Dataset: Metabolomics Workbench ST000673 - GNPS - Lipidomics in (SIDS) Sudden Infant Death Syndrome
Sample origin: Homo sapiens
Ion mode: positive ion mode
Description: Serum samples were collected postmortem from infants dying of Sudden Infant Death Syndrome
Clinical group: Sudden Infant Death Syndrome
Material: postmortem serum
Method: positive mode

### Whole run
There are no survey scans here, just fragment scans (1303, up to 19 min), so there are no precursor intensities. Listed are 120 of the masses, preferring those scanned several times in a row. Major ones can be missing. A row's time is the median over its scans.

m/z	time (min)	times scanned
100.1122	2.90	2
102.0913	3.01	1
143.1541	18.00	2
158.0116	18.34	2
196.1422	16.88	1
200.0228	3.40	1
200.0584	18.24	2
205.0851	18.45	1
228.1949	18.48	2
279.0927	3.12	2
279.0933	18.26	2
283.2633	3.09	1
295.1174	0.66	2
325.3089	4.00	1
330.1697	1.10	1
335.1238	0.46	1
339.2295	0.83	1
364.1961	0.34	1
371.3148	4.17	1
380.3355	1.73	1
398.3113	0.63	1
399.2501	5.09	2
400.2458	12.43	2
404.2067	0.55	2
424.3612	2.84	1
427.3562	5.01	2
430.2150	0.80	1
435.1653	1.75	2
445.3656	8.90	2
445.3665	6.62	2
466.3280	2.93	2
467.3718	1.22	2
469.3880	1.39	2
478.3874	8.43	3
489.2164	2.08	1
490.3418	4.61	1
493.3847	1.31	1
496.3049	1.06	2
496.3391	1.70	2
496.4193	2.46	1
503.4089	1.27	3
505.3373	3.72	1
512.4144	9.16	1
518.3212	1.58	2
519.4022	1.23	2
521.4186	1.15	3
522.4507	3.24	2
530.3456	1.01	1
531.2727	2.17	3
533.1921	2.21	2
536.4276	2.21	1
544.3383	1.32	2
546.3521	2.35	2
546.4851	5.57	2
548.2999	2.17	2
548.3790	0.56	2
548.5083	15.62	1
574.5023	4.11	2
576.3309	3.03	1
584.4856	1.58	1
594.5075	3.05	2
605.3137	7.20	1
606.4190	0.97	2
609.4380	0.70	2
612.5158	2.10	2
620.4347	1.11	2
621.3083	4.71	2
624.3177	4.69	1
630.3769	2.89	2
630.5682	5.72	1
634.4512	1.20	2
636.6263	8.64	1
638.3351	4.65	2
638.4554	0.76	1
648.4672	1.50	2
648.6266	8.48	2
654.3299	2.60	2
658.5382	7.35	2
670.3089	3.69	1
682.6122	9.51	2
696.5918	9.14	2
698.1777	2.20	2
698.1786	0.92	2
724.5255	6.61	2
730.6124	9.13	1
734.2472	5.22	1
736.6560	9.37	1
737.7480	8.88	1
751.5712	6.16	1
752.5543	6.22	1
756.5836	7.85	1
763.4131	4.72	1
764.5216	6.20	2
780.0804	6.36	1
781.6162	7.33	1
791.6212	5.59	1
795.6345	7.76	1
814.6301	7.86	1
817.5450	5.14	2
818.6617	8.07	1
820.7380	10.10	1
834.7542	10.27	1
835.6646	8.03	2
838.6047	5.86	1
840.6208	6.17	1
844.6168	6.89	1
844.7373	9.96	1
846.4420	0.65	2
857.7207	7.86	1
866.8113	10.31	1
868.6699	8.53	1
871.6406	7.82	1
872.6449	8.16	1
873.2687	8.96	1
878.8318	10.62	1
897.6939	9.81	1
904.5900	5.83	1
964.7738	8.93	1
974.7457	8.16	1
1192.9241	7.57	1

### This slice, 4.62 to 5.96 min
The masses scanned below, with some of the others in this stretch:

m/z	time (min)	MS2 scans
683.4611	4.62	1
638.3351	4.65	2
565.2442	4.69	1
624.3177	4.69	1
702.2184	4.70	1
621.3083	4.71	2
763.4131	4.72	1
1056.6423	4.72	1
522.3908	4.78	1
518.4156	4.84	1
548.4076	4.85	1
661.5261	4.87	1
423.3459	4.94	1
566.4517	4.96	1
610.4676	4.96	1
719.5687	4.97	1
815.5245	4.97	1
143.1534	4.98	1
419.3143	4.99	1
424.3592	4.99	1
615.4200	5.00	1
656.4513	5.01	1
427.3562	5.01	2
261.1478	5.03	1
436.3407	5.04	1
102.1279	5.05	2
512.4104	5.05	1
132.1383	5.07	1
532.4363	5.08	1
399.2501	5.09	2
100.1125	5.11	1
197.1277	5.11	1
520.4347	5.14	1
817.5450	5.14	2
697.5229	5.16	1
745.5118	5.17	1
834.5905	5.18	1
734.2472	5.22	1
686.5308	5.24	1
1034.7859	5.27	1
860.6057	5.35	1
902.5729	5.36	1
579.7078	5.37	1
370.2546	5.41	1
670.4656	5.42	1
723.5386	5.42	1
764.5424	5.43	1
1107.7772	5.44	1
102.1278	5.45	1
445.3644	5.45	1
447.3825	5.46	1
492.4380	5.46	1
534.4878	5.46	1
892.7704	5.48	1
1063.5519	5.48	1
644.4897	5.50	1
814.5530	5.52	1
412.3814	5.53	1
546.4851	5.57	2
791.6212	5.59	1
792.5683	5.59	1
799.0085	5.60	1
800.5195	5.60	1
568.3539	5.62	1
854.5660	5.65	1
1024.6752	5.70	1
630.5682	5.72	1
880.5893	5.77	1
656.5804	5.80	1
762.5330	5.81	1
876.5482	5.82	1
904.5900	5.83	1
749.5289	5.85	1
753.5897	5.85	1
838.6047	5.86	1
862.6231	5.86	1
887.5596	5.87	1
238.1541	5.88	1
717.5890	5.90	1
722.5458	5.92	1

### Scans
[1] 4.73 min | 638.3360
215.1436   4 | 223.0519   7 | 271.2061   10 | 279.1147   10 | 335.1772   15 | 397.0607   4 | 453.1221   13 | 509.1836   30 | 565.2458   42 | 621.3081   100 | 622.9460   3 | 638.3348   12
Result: Tentative composition C33H54NO7P2+.
Possible structures for C33H50O7P2 [M+NH4]+ (probability):
  CC(C)(C)c1ccc(OP2OCC3(CO2)COP(=O)(Oc2ccc(C(C)(C)C)cc2C(C)(C)C)OC3)c(C(C)(C)C)c1 0.38
  none of these 0.62
Peaks:
  215.1436 = C15H19O+
  223.0519 = C11H12O3P+
  271.2061 = C19H27O+
  279.1147 = C15H20O3P+
  335.1772 = C19H28O3P+
  453.1221 = C21H27O7P2+
  509.1836 = C25H35O7P2+
  565.2458 = C29H43O7P2+ (loss of C4H11N)
  621.3081 = C33H51O7P2+ (loss of NH3)
  638.3348 = C33H54NO7P2+ precursor

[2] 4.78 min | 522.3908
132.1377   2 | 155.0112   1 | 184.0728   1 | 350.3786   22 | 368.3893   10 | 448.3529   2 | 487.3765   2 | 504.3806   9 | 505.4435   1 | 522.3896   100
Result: Mass differences fit H2O to 504.3806. Low-mass fragments fit 132.1377 C7H18NO+. Ranked ion formulas (unconfirmed): C29H52N3O5+ 0.33. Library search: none.

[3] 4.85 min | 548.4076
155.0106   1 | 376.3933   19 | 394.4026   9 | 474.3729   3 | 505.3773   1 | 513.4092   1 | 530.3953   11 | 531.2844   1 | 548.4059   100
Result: Ranked ion formulas (unconfirmed): C29H59NO6P+ 0.80. Top candidate: [M+H]+ of C29H58NO6P. If C29H59NO6P+: fragments: 530.3953 C29H57NO5P+, 474.3729 C26H53NO4P+, 394.4026 C26H52NO+, 376.3933 C26H50N+. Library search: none.

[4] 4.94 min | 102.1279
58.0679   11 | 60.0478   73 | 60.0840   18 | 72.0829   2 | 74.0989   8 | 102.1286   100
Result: Tentative composition C6H16N+.

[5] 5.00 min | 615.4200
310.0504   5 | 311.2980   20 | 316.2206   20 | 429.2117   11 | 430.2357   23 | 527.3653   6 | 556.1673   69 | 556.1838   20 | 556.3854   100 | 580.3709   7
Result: The ion is C35H60NaO7+. Another ion of the same compound would help confirm this.

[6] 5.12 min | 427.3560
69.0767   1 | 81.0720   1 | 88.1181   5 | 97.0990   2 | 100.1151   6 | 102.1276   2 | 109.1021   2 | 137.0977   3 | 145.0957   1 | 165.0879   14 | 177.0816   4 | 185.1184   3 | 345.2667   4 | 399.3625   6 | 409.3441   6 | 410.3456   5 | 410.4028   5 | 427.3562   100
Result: Tentative composition C29H47O2+. This scan alone may not settle the call.

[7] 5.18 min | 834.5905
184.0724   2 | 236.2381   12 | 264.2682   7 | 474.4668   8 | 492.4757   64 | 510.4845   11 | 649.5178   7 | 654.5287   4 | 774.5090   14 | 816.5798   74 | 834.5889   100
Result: Formula only (level 4): C44H83NO13, [M+H]+.
Peaks:
  236.2381 = C16H30N+
  264.2682 = C18H34N+
  474.4668 = C32H60NO+
  492.4757 = C32H62NO2+
  654.5287 = C38H72NO7+
  774.5090 = C41H74O13+•
  816.5798 = C44H82NO12+ (loss of H2O)
  834.5889 = C44H84NO13+ precursor

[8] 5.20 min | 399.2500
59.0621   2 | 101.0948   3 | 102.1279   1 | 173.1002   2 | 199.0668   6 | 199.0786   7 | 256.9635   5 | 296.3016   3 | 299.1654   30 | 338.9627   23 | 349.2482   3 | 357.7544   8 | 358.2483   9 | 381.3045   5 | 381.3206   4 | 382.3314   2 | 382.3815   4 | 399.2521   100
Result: Tentative composition C18H40O7P+. This scan alone may not settle the call.

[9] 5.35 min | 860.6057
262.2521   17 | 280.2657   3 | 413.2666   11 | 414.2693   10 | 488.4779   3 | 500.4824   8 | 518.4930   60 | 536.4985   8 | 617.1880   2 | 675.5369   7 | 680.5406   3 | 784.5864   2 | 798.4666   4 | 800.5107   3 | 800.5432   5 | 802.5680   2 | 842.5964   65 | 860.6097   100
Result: Tentatively the lipid Hex2Cer 34:2;O2 (C46H85NO13, [M+H]+).
Peaks:
  262.2521 = C18H32N+
  414.2693 = C18H40NO9+
  500.4824 = C34H62NO+
  518.4930 = C34H64NO2+
  842.5964 = C46H84NO12+ (loss of H2O)
  860.6097 = C46H86NO13+ precursor

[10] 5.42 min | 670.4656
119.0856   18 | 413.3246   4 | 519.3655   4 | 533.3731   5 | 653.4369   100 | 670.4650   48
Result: Low-mass fragments fit 119.0856 C9H11+. Ranked ion formulas (unconfirmed): C35H64N3O9+ 0.10. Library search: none.

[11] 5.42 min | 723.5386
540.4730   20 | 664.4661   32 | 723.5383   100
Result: Tentatively the lipid SM 34:2;O2 (C39H77N2O6P, [M+Na]+).
Peaks:
  540.4730 = C34H63NNaO2+
  664.4661 = C36H68NNaO6P+ (loss of C3H9N)
  723.5383 = C39H77N2NaO6P+ precursor

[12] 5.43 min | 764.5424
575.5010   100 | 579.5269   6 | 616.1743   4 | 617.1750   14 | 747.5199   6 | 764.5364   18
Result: Level 3: PG 34:2 | C40H75O10P | [M+NH4]+.
Peaks:
  575.5010 = C37H67O4+
  747.5199 = C40H76O10P+ (loss of NH3)
  764.5364 = C40H79NO10P+ precursor

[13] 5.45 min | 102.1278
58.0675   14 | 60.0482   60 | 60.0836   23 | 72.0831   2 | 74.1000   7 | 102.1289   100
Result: Tentative composition C6H16N+.

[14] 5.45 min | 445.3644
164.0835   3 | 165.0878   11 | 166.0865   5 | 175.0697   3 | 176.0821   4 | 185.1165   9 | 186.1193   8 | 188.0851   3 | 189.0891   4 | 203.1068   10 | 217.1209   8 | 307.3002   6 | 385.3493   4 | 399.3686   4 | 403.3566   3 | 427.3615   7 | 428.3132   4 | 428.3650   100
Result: Ranked ion formulas (unconfirmed): C29H49O3+ 0.16. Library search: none.

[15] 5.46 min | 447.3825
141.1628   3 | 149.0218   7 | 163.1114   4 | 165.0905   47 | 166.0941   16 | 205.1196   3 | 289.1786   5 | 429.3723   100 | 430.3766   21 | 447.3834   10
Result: Tentative composition C29H51O3+. Another ion of the same compound would help confirm this.
Peaks:
  163.1114 = C11H15O+
  165.0905 = C10H13O2+
  429.3723 = C29H49O2+ (loss of H2O)
  447.3834 = C29H51O3+ precursor

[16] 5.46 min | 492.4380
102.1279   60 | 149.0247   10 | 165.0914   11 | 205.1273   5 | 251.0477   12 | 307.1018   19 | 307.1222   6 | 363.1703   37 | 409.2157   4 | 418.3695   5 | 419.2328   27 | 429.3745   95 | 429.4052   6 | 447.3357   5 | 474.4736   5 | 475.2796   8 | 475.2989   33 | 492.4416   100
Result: Tentative composition C31H58NO3+. This scan alone may not settle the call.
Peaks:
  165.0914 = C10H13O2+
  418.3695 = C27H48NO2+ (loss of C4H10O)
  429.3745 = C29H49O2+
  492.4416 = C31H58NO3+ precursor

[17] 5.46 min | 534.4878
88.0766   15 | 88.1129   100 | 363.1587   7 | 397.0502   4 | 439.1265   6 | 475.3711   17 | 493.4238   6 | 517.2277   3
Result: Ranked ion formulas (unconfirmed): C34H64NO3+ 0.57. Top candidate: [M+H]+ of C34H63NO3. If C34H64NO3+: assigned product ions: 88.1129 C5H14N+, 88.0766 C4H10NO+. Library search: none.

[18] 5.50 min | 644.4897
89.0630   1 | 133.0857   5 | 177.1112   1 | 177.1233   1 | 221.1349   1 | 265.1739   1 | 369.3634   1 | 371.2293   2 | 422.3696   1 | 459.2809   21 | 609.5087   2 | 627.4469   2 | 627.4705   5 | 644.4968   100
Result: [M+NH4]+ of C32H66O11; a weak lead is CCCCCCCCCCCCOCCOCCOCCOCCOCCOCCOCCOCCOCCOCCO or something close to it. Likely class: Organooxygen compounds.
Possible structures for C32H66O11 [M+NH4]+ (probability):
  CCCCCCCCCCCCOCCOCCOCCOCCOCCOCCOCCOCCOCCOCCO 0.22
  CCCCCCCCCCC(C)OCCOCCOCCOCCOCCOCCOCCOCCOCCOCCO (in silico) 0.03
  none of these 0.75
Peaks:
  133.0857 = C6H13O3+
  371.2293 = C16H35O9+
  459.2809 = C20H43O11+
  627.4705 = C32H67O11+ (loss of NH3)
  644.4968 = C32H70NO11+ precursor

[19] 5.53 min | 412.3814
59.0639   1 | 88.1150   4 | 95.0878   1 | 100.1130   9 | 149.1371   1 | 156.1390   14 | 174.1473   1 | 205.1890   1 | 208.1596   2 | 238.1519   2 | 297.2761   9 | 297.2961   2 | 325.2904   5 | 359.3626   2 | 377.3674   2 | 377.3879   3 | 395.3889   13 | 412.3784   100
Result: Low-mass fragments fit 156.1390 C9H18NO+, 100.1130 C6H14N+. No formula scored well. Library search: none.

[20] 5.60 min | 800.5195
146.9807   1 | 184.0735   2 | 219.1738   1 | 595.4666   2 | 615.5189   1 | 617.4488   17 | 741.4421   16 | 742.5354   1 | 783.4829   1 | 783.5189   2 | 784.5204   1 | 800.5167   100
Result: Tentatively the lipid PC 36:6 (C44H76NO8P, [M+Na]+).
Peaks:
  219.1738 = C15H23O+
  783.5189 = C44H75NNaO7P+•
  800.5167 = C44H76NNaO8P+ precursor

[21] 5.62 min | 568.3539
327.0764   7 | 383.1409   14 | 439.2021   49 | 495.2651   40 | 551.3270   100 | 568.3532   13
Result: C34H51NO4P+; most likely C34H47O4P as [M+NH4]+. No structure assigned.
Possible structures for C34H47O4P [M+NH4]+ (probability):
  bis(2,4-ditert-butylphenyl) phenyl phosphate, CC(C)(C)c1ccc(OP(=O)(Oc2ccccc2)Oc2ccc(C(C)(C)C)cc2C(C)(C)C)c(C(C)(C)C)c1 0.22
  CC(C)(C)c1ccc(OP(=O)(Oc2ccc(C(C)(C)C)cc2)Oc2ccc(C(C)(C)C)cc2C(C)(C)C)cc1 (in silico) 0.12
  none of these 0.66
Peaks:
  383.1409 = C22H24O4P+
  439.2021 = C26H32O4P+
  495.2651 = C30H40O4P+ (loss of C4H11N)
  551.3270 = C34H48O4P+ (loss of NH3)
  568.3532 = C34H51NO4P+ precursor

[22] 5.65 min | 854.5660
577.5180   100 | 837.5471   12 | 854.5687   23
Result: Tentative composition C50H81NO8P+. Another ion of the same compound would help confirm this.
Peaks:
  577.5180 = C37H69O4+
  837.5471 = C50H78O8P+ (loss of NH3)
  854.5687 = C50H81NO8P+ precursor

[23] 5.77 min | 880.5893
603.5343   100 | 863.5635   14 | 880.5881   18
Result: C45H87NO13P+; most likely C45H83O13P as [M+NH4]+. No structure assigned. Likely class: Glycerophospholipids.
Peaks:
  603.5343 = C39H71O4+
  863.5635 = C45H84O13P+ (loss of NH3)
  880.5881 = C45H87NO13P+ precursor

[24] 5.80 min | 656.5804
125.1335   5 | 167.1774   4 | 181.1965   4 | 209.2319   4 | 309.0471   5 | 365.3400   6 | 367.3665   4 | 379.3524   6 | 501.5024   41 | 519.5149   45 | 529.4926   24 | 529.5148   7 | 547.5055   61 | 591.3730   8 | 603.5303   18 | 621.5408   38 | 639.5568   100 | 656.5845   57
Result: Mass differences fit NH3 to 639.5568. Low-mass fragments fit 125.1335 C9H17+. No formula scored well. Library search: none.

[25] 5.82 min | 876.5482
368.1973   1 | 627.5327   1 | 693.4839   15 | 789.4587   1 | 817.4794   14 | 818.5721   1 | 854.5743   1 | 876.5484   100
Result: C50H80NNaO8P+; most likely C50H80NO8P as [M+Na]+. No structure assigned. Likely class: Glycerophospholipids.
Peaks:
  817.4794 = C47H71NaO8P+ (loss of C3H9N)
  876.5484 = C50H80NNaO8P+ precursor

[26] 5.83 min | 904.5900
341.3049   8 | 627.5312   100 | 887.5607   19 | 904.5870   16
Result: Tentative composition C47H87NO13P+. Another ion of the same compound would help confirm this.

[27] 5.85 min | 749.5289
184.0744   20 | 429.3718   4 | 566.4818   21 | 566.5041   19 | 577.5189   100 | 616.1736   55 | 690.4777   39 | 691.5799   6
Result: C40H78O10P+; most likely C40H77O10P as [M+H]+. No structure assigned. This scan alone may not settle the call.
Peaks:
  566.5041 = C39H66O2+•
  577.5189 = C37H69O4+

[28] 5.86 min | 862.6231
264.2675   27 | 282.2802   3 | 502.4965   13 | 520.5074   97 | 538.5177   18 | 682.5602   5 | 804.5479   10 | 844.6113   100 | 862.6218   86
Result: Tentatively the lipid Hex2Cer 34:1;O2 (C46H87NO13, [M+H]+).
Peaks:
  264.2675 = C18H34N+
  502.4965 = C34H64NO+
  520.5074 = C34H66NO2+
  538.5177 = C34H68NO3+
  682.5602 = C40H76NO7+
  804.5479 = C42H78NO13+ (loss of C4H10)
  844.6113 = C46H86NO12+ (loss of H2O)
  862.6218 = C46H88NO13+ precursor

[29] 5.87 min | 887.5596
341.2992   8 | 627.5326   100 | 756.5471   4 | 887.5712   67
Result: C47H84O13P+; most likely C47H83O13P as [M+H]+. No structure assigned.
Peaks:
  627.5326 = C41H71O4+
  887.5712 = C47H84O13P+ precursor

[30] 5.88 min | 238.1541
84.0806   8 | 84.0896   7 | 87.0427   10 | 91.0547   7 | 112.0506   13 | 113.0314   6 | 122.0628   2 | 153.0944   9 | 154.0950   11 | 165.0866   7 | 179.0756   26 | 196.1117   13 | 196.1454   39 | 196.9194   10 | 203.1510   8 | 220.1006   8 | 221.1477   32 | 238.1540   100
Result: Low-mass fragments fit 112.0506 C4H6N3O+, 91.0547 C7H7+, 84.0806 C5H10N+. No formula scored well. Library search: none.

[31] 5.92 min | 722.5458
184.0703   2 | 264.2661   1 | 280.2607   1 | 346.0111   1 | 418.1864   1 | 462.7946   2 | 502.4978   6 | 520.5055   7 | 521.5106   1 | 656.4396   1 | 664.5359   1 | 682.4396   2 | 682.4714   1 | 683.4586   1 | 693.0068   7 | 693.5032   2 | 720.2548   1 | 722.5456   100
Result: The ion is C40H78NNaO6P+. Another ion of the same compound would help confirm this.

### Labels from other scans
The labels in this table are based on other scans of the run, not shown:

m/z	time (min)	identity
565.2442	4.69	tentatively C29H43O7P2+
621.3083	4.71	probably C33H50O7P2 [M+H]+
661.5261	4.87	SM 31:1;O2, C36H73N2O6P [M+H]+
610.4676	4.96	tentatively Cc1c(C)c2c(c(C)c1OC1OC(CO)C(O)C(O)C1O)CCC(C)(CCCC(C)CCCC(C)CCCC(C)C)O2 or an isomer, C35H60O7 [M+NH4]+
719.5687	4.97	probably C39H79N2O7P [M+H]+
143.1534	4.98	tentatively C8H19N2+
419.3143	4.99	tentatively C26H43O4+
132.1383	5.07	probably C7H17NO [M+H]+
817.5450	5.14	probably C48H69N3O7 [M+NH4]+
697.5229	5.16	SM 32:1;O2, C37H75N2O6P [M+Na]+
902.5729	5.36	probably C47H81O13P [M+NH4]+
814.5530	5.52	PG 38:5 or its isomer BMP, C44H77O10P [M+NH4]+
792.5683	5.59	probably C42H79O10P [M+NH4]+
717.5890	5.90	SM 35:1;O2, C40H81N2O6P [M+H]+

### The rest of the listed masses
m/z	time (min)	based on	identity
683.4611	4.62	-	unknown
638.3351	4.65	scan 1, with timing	probably [M+NH4]+ of the molecule that gives 621.3083 (C33H50O7P2)
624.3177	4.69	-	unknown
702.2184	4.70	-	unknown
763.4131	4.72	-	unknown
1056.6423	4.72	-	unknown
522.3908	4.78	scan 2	unknown
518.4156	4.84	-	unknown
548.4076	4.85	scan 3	unknown
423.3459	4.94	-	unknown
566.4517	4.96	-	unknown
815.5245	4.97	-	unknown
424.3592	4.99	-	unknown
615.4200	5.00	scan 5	probably C35H60NaO7+
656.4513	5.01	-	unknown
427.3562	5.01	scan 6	tentatively C29H47O2+
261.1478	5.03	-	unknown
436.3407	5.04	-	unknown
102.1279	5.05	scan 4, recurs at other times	tentatively C6H16N+ (perhaps background, or a peak's tail)
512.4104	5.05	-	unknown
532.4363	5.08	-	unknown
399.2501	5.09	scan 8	tentatively C18H40O7P+
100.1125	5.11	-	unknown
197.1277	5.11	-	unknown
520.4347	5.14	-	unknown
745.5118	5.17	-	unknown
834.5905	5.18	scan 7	probably C44H83NO13 [M+H]+
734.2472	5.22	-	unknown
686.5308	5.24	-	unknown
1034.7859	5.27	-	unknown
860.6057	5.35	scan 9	tentatively Hex2Cer 34:2;O2, C46H85NO13 [M+H]+
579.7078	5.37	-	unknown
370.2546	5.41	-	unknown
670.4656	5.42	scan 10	unknown
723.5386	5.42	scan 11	tentatively SM 34:2;O2, C39H77N2O6P [M+Na]+
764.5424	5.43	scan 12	PG 34:2 or its isomer BMP, C40H75O10P [M+NH4]+
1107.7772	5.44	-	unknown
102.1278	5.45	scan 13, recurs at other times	tentatively C6H16N+ (perhaps background, or a peak's tail)
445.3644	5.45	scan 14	unknown
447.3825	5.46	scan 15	tentatively C29H51O3+
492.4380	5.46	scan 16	tentatively C31H58NO3+
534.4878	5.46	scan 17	unknown
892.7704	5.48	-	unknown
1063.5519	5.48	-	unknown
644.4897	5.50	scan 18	tentatively CCCCCCCCCCCCOCCOCCOCCOCCOCCOCCOCCOCCOCCOCCO or an isomer, C32H66O11 [M+NH4]+, usually a lab contaminant
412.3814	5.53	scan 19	unknown
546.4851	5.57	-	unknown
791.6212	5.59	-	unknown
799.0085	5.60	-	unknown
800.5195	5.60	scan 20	tentatively PC 36:6, C44H76NO8P [M+Na]+
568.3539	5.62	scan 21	probably C34H47O4P [M+NH4]+
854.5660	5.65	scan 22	tentatively C50H81NO8P+
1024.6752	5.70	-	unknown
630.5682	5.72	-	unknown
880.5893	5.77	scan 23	probably C45H83O13P [M+NH4]+
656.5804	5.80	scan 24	unknown
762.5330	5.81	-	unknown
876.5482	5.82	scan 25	probably C50H80NO8P [M+Na]+
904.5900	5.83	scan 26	tentatively C47H87NO13P+
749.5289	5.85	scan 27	probably C40H77O10P [M+H]+
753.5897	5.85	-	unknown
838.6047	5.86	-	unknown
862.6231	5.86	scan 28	tentatively Hex2Cer 34:1;O2, C46H87NO13 [M+H]+
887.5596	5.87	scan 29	probably C47H83O13P [M+H]+
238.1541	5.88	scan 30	unknown
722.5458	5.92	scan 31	probably C40H78NNaO6P+

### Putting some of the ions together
- At 4.71 min, 2 masses probably come from one molecule, C33H50O7P2: 621.3083 [M+H]+ and 638.3351 [M+NH4]+.